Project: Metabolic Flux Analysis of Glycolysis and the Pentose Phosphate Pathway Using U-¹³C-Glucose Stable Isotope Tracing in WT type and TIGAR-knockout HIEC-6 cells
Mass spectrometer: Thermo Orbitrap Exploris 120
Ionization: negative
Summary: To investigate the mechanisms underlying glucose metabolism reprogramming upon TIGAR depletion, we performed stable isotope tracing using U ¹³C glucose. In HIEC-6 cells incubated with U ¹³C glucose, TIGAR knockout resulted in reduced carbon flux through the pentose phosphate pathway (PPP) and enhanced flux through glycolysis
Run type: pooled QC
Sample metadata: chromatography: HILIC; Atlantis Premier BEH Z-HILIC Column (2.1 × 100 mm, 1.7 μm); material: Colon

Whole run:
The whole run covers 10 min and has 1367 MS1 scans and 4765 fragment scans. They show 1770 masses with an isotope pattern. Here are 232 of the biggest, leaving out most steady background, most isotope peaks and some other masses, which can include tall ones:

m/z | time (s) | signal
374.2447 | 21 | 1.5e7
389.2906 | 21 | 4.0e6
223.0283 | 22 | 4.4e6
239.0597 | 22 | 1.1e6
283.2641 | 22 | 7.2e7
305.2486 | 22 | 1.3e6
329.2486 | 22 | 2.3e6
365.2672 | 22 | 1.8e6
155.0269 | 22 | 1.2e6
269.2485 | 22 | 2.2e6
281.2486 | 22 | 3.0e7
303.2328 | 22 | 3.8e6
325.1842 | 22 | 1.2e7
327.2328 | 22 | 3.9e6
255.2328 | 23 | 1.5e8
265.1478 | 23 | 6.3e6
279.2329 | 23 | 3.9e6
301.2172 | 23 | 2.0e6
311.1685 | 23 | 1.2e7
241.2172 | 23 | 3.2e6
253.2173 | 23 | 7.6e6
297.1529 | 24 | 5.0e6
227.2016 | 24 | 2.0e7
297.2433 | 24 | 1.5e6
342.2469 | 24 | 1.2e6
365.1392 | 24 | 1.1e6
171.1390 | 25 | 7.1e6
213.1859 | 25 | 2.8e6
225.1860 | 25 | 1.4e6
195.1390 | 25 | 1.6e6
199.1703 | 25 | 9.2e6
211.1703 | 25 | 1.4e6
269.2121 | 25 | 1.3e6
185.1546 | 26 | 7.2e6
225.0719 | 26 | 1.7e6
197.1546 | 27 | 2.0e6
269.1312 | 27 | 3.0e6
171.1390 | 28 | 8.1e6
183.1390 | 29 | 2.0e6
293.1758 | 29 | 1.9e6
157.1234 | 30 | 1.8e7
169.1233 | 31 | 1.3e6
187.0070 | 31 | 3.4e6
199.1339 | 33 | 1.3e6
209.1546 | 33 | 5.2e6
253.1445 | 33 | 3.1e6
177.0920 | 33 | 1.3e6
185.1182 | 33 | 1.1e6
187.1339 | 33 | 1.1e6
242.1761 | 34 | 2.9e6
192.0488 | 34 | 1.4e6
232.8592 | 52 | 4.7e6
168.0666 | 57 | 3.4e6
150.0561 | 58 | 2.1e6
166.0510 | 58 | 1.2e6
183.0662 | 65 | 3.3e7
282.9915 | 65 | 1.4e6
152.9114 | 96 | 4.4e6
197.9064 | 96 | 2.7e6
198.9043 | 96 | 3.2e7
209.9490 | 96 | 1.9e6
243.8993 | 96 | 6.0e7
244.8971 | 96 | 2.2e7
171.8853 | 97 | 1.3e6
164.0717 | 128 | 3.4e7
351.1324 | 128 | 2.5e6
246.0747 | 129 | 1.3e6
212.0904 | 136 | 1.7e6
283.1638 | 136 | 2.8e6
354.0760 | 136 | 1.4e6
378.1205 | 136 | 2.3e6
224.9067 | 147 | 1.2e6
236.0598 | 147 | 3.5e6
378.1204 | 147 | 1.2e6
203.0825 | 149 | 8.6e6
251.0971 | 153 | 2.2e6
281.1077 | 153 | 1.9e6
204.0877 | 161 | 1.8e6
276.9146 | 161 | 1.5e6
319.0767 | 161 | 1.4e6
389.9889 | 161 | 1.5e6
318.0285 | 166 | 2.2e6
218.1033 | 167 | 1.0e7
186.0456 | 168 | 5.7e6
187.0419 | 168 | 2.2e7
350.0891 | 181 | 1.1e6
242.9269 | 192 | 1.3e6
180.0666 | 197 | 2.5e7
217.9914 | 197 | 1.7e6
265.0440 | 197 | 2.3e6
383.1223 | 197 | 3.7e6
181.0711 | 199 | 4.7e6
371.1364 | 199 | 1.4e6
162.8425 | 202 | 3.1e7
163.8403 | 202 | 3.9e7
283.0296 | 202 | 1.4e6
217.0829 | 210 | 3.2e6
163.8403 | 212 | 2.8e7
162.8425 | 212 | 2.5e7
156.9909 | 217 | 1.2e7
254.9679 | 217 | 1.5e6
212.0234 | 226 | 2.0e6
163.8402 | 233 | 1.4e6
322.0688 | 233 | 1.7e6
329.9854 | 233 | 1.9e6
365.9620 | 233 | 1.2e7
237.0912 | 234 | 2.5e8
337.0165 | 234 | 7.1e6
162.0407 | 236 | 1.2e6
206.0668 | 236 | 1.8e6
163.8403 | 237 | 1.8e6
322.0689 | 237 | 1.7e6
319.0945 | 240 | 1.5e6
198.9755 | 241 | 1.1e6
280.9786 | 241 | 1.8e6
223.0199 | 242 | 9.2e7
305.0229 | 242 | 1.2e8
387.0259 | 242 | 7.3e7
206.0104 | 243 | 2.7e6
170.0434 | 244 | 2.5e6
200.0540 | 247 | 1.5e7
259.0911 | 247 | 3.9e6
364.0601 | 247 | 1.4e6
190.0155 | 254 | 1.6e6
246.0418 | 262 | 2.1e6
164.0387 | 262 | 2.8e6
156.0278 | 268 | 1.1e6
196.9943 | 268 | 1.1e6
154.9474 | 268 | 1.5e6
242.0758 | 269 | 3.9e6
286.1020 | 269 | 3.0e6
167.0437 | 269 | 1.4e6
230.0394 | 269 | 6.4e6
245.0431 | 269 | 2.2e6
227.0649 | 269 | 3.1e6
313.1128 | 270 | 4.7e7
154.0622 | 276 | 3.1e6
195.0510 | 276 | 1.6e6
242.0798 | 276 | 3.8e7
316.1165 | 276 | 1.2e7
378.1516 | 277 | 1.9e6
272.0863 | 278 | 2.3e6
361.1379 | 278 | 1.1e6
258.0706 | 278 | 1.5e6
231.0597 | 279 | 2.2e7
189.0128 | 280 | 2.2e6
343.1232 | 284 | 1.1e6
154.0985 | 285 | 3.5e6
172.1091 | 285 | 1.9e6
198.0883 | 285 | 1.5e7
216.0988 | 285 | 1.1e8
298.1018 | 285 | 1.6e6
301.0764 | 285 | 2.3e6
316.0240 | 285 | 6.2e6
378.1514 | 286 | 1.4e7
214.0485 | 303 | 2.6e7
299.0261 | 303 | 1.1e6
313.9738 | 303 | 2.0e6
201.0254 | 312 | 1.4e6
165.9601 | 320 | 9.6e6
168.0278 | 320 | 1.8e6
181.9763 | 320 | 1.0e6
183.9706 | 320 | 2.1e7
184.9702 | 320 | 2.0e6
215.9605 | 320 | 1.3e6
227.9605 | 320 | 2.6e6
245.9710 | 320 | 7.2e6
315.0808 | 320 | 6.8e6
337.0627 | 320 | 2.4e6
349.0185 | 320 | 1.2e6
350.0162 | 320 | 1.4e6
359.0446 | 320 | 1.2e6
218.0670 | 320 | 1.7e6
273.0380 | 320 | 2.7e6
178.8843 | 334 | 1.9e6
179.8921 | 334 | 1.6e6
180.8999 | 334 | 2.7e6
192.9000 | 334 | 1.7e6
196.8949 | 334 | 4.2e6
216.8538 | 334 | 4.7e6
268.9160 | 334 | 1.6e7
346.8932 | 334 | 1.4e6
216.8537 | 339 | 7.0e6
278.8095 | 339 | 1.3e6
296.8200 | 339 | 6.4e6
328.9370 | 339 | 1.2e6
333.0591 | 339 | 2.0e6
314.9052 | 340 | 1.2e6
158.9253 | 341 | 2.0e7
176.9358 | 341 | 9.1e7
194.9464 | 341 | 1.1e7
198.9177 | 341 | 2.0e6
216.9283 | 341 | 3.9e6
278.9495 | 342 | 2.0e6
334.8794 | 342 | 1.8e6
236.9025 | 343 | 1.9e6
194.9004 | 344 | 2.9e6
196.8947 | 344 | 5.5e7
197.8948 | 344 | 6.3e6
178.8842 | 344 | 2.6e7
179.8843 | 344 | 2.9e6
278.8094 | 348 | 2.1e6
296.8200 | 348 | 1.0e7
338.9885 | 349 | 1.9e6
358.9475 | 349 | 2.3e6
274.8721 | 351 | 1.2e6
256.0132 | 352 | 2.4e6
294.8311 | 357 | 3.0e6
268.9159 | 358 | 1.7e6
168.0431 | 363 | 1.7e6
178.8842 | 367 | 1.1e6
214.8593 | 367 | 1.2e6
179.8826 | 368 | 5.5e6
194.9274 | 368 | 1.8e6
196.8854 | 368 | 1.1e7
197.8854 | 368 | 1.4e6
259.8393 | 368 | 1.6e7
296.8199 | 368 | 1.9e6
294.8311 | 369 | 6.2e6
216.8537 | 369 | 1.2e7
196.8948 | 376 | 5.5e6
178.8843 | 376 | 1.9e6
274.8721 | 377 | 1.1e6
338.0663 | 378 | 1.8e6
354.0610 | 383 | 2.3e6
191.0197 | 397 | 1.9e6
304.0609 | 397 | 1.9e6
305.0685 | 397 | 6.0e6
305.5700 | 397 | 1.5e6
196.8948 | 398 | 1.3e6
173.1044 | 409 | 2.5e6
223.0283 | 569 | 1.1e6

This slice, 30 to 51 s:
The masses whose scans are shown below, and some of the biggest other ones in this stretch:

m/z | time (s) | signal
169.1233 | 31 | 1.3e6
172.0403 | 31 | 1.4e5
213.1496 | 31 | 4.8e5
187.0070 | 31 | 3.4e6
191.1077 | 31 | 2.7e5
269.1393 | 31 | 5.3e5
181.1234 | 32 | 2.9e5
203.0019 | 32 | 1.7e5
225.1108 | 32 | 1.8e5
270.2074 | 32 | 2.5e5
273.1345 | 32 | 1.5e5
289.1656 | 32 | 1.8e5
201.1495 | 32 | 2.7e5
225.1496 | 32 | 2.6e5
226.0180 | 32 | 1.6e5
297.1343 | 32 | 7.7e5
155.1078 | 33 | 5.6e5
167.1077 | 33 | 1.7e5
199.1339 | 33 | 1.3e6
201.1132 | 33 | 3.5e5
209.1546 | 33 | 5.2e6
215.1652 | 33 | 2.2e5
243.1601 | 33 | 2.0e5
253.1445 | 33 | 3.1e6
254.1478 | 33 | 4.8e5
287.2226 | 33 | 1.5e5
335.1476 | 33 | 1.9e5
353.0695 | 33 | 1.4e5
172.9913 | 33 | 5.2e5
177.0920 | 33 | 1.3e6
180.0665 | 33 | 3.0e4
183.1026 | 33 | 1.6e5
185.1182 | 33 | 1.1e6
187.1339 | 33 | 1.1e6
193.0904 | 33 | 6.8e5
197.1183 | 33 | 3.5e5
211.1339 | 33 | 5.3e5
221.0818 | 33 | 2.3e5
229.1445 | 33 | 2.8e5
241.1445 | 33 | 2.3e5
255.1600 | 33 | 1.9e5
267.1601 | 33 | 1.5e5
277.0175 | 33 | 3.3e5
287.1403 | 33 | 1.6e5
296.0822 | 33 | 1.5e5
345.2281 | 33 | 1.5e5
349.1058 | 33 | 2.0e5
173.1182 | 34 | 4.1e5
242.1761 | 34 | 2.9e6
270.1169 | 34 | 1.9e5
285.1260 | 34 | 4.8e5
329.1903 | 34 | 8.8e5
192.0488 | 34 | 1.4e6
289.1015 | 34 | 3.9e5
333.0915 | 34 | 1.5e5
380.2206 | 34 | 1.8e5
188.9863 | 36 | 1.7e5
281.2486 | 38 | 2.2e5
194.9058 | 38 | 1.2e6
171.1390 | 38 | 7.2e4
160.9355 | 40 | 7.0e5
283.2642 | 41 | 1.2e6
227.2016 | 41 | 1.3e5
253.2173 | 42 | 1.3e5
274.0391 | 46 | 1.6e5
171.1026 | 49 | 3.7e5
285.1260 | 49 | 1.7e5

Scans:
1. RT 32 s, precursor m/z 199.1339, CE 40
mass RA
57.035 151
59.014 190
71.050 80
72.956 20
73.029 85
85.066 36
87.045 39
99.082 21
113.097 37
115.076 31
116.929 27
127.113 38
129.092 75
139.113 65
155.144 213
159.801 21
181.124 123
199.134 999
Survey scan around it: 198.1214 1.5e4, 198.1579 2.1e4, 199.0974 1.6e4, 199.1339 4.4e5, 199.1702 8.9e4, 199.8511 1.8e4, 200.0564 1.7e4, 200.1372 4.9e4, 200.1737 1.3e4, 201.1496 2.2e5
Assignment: The ion is C11H19O3-.
Peak formulas, by exact mass:
- 199.134 C11H19O3- precursor
- 181.124 C11H17O2- (loss of H2O)
- 155.144 C10H19O- (loss of CO2)
- 139.113 C9H15O- (loss of C2H4O2)
- 129.092 C7H13O2- (loss of C4H6O)
- 127.113 C8H15O- (loss of C3H4O2)
- 115.076 C6H11O2- (loss of C5H8O)
- 113.097 C7H13O- (loss of C4H6O2)
- 99.082 C6H11O- (loss of C5H8O2)
- 87.045 C4H7O2- (loss of C7H12O)
- 85.066 C5H9O- (loss of C6H10O2)
- 73.029 C3H5O2- (loss of C8H14O)
- 71.050 C4H7O- (loss of C7H12O2)
- 59.014 C2H3O2- (loss of C9H16O)
- 57.035 C3H5O- (loss of C8H14O2)

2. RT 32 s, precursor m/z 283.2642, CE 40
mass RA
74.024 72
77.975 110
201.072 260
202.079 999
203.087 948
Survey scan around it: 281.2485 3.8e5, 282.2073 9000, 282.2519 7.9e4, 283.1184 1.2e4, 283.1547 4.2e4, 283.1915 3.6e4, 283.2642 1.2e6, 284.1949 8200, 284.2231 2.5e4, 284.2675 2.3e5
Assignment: The ion is C18H35O2-. Much of the strong signal is not assigned to this ion.

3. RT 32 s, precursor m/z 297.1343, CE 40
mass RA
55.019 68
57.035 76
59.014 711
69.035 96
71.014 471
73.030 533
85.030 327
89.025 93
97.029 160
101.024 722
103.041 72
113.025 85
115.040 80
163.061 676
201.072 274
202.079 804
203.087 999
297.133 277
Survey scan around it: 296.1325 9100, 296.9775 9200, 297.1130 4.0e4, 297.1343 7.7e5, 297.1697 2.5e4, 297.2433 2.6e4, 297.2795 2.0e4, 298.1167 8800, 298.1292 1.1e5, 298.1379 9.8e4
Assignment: C15H21O6-; most likely C15H22O6 as [M-H]-. No structure assigned.
Peak formulas, by exact mass:
- 297.133 C15H21O6- precursor
- 163.061 C6H11O5- (loss of C9H10O)
- 115.040 C5H7O3- (loss of C10H14O3)
- 113.025 C5H5O3- (loss of C10H16O3)
- 103.041 C4H7O3- (loss of C11H14O3)
- 101.024 C4H5O3- (loss of C11H16O3)
- 97.029 C5H5O2-
- 89.025 C3H5O3-
- 85.030 C4H5O2-
- 73.030 C3H5O2-
- 71.014 C3H3O2-
- 69.035 C4H5O-
- 59.014 C2H3O2-
- 57.035 C3H5O-
- 55.019 C3H3O-

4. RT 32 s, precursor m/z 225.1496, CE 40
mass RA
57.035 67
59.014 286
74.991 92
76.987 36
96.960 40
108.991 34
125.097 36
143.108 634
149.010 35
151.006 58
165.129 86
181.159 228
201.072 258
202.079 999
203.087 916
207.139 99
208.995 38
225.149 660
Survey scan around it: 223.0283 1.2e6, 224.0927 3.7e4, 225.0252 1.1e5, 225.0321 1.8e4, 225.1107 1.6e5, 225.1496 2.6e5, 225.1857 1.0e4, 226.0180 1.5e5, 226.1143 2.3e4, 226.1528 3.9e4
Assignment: C13H21O3-; most likely C13H22O3 as [M-H]-. No structure assigned. The spectrum may be mixed.

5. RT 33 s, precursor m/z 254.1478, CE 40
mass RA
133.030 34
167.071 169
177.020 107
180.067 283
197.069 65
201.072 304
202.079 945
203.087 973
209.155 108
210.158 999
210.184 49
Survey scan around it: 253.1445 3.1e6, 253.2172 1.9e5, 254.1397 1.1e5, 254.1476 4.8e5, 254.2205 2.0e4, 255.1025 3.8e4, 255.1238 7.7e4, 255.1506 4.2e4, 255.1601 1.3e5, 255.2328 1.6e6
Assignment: The ion is C14H21O4-. The selected precursor is its M+1 isotope peak.

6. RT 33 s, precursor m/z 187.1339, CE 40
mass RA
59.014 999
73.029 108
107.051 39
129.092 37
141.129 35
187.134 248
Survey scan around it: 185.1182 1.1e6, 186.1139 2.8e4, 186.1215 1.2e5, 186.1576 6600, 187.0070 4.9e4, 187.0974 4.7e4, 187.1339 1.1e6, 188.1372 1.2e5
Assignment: The ion is C10H19O3-.
Peak formulas, by exact mass:
- 187.134 C10H19O3- precursor
- 73.029 C3H5O2- (loss of C7H14O)
- 59.014 C2H3O2- (loss of C8H16O)

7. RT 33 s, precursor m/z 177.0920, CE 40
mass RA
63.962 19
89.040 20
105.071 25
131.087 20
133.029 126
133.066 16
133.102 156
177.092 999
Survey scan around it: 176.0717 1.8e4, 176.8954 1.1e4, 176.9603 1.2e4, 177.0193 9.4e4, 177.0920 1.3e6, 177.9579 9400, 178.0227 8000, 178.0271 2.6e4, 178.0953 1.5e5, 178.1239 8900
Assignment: The ion is C11H13O2-.
Peak formulas, by exact mass:
- 177.092 C11H13O2- precursor
- 133.102 C10H13- (loss of CO2)
- 133.066 C9H9O- (loss of C2H4O)
- 133.029 C8H5O2- (loss of C3H8)
- 131.087 C10H11- (loss of CH2O2)
- 105.071 C8H9- (loss of C3H4O2)
- 89.040 C7H5- (loss of C4H8O2)

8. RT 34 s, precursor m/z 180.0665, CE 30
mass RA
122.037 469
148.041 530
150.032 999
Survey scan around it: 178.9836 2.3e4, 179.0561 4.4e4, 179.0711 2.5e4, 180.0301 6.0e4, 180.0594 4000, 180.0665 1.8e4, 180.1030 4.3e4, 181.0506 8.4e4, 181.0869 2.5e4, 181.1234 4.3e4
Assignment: C9H10NO3-; most likely C9H11NO3 as [M-H]-. No structure assigned. The spectrum may be mixed.
Peak formulas, by exact mass:
- 150.032 C8H6O3-•
- 148.041 C8H6NO2- (loss of CH4O)
- 122.037 C7H6O2-•

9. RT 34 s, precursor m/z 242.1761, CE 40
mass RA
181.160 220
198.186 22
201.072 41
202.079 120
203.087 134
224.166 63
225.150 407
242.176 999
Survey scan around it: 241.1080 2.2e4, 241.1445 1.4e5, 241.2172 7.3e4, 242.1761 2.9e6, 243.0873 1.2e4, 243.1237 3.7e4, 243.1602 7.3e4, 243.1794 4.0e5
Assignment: C13H24NO3-; most likely C13H25NO3 as [M-H]-. No structure assigned.
Peak formulas, by exact mass:
- 242.176 C13H24NO3- precursor
- 225.150 C13H21O3- (loss of NH3)
- 224.166 C13H22NO2- (loss of H2O)
- 198.186 C12H24NO- (loss of CO2)
- 181.160 C12H21O- (loss of CH3NO2)
Candidates for C13H25NO3 [M-H]-, with the chance of each:
- 13-amino-13-oxotridecanoic acid, NC(=O)CCCCCCCCCCCC(=O)O (in silico): 0.18
- other: 0.82

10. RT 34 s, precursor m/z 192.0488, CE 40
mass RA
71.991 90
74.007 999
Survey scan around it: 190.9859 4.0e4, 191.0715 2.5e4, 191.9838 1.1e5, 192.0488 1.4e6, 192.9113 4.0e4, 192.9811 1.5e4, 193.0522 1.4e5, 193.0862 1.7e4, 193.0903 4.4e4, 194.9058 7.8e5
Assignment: C10H10NOS-; most likely C10H11NOS as [M-H]-. No structure assigned. Likely class: Benzene and substituted derivatives.
Peak formulas, by exact mass:
- 74.007 C2H4NS- (loss of C8H6O)
- 71.991 C2H2NS- (loss of C8H8O)
Candidates for C10H11NOS [M-H]-, with the chance of each:
- N-ethanethioyl-2-phenylacetamide, CC(=S)NC(=O)Cc1ccccc1: 0.20
- O=C(Cc1ccccc1)NC=CS (in silico): 0.10
- other: 0.70

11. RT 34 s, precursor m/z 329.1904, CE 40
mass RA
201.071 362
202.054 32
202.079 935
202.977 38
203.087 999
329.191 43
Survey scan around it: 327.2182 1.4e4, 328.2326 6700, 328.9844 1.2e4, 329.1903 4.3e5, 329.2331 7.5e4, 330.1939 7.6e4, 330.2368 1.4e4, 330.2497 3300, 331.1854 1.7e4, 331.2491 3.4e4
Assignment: Reads as copper adduct ion (CuC18H34O-).

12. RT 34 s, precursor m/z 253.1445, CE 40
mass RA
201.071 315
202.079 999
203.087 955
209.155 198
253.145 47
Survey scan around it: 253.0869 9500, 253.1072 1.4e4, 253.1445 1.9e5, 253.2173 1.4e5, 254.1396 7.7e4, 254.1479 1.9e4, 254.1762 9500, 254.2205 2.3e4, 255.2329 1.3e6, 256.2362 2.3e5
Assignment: The ion is C14H21O4-. A better scan would help confirm this. Much of the strong signal is not assigned to this ion.

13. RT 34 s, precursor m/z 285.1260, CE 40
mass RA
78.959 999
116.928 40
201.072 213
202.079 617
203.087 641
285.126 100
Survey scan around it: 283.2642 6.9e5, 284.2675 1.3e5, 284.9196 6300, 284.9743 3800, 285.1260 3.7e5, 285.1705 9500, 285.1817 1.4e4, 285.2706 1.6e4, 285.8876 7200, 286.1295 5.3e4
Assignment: Ion formula probably C14H22O4P-. Much of the strong signal is not assigned to this ion.

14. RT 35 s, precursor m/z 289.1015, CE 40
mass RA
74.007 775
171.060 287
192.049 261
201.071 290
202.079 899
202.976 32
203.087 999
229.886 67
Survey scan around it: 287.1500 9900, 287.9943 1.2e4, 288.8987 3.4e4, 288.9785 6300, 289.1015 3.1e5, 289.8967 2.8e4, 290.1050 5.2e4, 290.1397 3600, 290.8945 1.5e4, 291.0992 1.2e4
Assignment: C15H17N2O2S-; most likely C15H18N2O2S as [M-H]-. No structure assigned.

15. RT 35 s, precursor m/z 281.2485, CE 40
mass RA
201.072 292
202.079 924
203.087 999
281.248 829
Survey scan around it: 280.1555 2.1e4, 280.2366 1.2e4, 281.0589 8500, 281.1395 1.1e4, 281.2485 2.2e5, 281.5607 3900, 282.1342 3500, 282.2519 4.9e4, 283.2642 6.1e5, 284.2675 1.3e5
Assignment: The ion is C18H33O2-. Much of the strong signal is not assigned to this ion.

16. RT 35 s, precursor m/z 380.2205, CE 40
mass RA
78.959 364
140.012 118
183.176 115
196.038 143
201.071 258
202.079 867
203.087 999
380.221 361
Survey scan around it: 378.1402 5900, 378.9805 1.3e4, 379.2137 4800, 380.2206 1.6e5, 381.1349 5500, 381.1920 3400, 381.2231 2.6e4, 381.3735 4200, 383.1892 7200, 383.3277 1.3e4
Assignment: Formula candidates: C17H35NO6P- 0.88. The first would be C17H36NO6P as [M-H]-. If C17H35NO6P-: fragments: 196.038 C5H11NO5P-, 183.176 C12H23O-, 140.012 C2H7NO4P-, 78.959 O3P-.

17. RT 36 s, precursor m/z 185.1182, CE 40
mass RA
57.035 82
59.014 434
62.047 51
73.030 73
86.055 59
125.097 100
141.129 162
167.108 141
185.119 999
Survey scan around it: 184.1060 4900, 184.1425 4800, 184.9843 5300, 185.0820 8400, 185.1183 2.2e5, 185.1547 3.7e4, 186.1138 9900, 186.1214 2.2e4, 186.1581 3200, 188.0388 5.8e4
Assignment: The ion is C10H17O3-.
Peak formulas, by exact mass:
- 185.119 C10H17O3- precursor
- 167.108 C10H15O2- (loss of H2O)
- 141.129 C9H17O- (loss of CO2)
- 125.097 C8H13O- (loss of C2H4O2)
- 73.030 C3H5O2- (loss of C7H12O)
- 59.014 C2H3O2- (loss of C8H14O)
- 57.035 C3H5O- (loss of C7H12O2)

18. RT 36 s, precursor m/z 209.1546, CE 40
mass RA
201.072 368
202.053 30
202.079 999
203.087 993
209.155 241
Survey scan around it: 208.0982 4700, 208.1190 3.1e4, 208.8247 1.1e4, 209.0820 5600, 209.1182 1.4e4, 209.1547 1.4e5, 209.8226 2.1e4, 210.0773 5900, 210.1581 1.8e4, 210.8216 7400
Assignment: The ion is C13H21O2-. Possibly formed in the source. Much of the strong signal is not assigned to this ion.

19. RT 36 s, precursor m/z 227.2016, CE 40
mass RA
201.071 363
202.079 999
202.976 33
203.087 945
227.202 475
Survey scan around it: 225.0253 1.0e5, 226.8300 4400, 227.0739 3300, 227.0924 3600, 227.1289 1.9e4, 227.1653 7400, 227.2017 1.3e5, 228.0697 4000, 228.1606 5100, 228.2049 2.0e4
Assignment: The ion is C14H27O2-. Much of the strong signal is not assigned to this ion.

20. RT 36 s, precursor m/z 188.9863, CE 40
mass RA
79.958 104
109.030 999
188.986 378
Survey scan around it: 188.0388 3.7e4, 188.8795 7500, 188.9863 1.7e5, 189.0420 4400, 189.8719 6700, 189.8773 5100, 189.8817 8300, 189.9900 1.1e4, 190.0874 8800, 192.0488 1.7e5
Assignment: [M-H]- of C6H6O5S; best candidate, uncertain: Dobesilic acid, O=S(=O)(O)c1cc(O)ccc1O. Likely class: Benzene and substituted derivatives.
Peak formulas, by exact mass:
- 188.986 C6H5O5S- precursor
- 109.030 C6H5O2- (loss of SO3)
Candidates for C6H6O5S [M-H]-, with the chance of each:
- Dobesilic acid, O=S(=O)(O)c1cc(O)ccc1O: 0.53
- Quinol sulfate, O=S(=O)(O)Oc1ccc(O)cc1: 0.10
- resorcinol sulfate, O=S(=O)(O)Oc1cccc(O)c1: 0.03
- other: 0.34

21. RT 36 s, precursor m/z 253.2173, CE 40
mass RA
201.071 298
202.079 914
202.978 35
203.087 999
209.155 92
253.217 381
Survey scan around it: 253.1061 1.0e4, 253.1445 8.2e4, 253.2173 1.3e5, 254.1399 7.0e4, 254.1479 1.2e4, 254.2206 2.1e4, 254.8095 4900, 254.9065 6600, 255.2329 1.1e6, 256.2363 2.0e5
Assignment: C16H29O2-; most likely C16H30O2 as [M-H]-. No structure assigned. Much of the strong signal is not assigned to this ion.

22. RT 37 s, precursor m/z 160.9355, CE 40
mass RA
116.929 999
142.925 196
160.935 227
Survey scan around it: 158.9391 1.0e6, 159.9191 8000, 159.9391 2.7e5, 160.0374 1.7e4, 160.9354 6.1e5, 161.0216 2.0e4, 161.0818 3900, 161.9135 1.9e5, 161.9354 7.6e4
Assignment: Reads as inorganic or metal-containing ion.

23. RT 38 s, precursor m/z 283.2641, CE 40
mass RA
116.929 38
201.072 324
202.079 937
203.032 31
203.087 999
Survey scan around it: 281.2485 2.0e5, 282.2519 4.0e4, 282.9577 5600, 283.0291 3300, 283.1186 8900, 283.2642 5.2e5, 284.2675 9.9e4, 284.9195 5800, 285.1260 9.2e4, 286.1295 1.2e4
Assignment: The ion is C18H35O2-. Much of the strong signal is not assigned to this ion.

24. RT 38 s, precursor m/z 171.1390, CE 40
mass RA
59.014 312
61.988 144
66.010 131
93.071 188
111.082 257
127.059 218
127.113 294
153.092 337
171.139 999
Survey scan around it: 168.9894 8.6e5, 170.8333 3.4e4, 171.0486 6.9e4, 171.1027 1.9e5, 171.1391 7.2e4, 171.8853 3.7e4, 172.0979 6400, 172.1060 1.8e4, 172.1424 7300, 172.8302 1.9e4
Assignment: The ion is C10H19O2-. The spectrum may be mixed.
Peak formulas, by exact mass:
- 171.139 C10H19O2- precursor
- 127.113 C8H15O- (loss of C2H4O)
- 111.082 C7H11O- (loss of C3H8O)
- 93.071 C7H9-
- 59.014 C2H3O2- (loss of C8H16)

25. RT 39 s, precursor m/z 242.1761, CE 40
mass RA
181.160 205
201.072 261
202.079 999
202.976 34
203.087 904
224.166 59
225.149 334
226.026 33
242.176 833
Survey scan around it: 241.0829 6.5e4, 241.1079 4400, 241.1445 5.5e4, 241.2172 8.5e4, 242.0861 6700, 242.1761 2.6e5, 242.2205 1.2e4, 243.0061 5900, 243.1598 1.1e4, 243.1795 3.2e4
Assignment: C13H24NO3-; most likely C13H25NO3 as [M-H]-. No structure assigned. Much of the strong signal is not assigned to this ion.

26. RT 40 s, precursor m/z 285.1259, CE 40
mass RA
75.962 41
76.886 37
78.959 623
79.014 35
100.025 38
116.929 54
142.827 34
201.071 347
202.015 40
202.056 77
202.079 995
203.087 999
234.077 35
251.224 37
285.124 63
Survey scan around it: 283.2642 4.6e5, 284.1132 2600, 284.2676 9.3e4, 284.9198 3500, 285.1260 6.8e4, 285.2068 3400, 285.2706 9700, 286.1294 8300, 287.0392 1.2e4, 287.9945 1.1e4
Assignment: Ion formula probably C14H22O4P-. Much of the strong signal is not assigned to this ion.

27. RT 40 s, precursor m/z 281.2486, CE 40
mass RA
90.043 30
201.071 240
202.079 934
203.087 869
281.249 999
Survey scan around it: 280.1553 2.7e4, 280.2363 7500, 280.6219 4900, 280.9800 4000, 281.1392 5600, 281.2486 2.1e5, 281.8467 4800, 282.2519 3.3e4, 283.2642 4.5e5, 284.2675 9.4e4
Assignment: The ion is C18H33O2-. Much of the strong signal is not assigned to this ion.

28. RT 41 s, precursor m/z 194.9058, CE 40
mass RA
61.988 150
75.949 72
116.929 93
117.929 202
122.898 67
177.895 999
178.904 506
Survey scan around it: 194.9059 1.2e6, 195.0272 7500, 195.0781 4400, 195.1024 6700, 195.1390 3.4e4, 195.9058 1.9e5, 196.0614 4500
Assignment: Reads as inorganic or metal-containing ion.

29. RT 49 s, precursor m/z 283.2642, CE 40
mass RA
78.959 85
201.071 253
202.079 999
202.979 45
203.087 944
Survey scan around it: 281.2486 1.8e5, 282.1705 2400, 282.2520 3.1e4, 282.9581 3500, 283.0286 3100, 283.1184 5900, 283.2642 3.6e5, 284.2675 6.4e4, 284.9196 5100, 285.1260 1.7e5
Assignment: The ion is C18H35O2-. Much of the strong signal is not assigned to this ion.

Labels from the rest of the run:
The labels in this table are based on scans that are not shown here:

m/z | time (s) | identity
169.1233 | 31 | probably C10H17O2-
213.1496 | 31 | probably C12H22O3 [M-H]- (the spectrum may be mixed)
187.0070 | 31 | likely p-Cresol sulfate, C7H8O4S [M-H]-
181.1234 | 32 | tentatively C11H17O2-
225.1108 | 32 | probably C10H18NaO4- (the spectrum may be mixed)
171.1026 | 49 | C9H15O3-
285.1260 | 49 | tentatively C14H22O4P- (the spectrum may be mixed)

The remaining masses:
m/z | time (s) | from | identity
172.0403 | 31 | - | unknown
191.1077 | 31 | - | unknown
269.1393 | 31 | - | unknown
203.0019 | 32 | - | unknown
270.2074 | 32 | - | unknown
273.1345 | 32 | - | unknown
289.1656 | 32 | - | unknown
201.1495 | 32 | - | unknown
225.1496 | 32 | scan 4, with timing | C13H21O3-, probably an in-source fragment of the molecule that gives 242.1761 (C13H25NO3)
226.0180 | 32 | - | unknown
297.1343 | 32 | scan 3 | probably C15H22O6 [M-H]-
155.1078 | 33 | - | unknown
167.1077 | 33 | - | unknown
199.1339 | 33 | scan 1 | C11H19O3-
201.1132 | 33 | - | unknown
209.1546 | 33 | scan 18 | probably C13H21O2- (the spectrum may be mixed)
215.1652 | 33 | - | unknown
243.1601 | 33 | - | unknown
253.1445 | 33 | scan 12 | probably C14H21O4- (the spectrum may be mixed)
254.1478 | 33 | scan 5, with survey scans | probably an isotope peak of 253.1445
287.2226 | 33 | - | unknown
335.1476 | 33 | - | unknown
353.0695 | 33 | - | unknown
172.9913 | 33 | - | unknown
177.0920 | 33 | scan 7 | C11H13O2-
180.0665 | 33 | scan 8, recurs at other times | probably C9H11NO3 [M-H]- (the spectrum may be mixed) (perhaps background, or a peak's tail)
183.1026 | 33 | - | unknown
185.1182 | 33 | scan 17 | C10H17O3-
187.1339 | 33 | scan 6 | C10H19O3-
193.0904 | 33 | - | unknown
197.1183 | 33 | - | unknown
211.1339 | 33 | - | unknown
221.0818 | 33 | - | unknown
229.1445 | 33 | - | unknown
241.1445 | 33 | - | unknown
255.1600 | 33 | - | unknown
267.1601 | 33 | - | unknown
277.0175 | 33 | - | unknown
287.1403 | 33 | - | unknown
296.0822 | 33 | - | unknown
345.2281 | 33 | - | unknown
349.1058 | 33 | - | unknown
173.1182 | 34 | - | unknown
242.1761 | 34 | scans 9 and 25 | probably C13H25NO3 [M-H]-
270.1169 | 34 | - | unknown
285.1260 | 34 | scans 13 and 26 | tentatively C14H22O4P- (the spectrum may be mixed)
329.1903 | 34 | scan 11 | probably a copper adduct ion
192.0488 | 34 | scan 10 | probably C10H11NOS [M-H]-
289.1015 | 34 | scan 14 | probably C15H18N2O2S [M-H]-
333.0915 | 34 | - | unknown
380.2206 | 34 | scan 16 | unknown
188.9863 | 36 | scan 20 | tentatively Dobesilic acid, C6H6O5S [M-H]-
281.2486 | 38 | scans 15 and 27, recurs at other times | probably C18H33O2- (the spectrum may be mixed) (perhaps background, or a peak's tail)
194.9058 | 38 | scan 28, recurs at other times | probably an inorganic or metal-containing ion (perhaps background, or a peak's tail)
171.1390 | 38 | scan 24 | C10H19O2- (the spectrum may be mixed)
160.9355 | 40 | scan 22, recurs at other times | probably an inorganic or metal-containing ion (perhaps background, or a peak's tail)
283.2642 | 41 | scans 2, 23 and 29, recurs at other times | probably C18H35O2- (the spectrum may be mixed) (perhaps background, or a peak's tail)
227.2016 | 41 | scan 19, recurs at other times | probably C14H27O2- (the spectrum may be mixed) (perhaps background, or a peak's tail)
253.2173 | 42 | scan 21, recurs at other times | probably C16H30O2 [M-H]- (the spectrum may be mixed) (perhaps background, or a peak's tail)
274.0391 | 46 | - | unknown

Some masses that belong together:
- At 34 s, 2 masses probably come from one molecule, C13H25NO3: 242.1761 [M-H]- and 225.1496 fragment.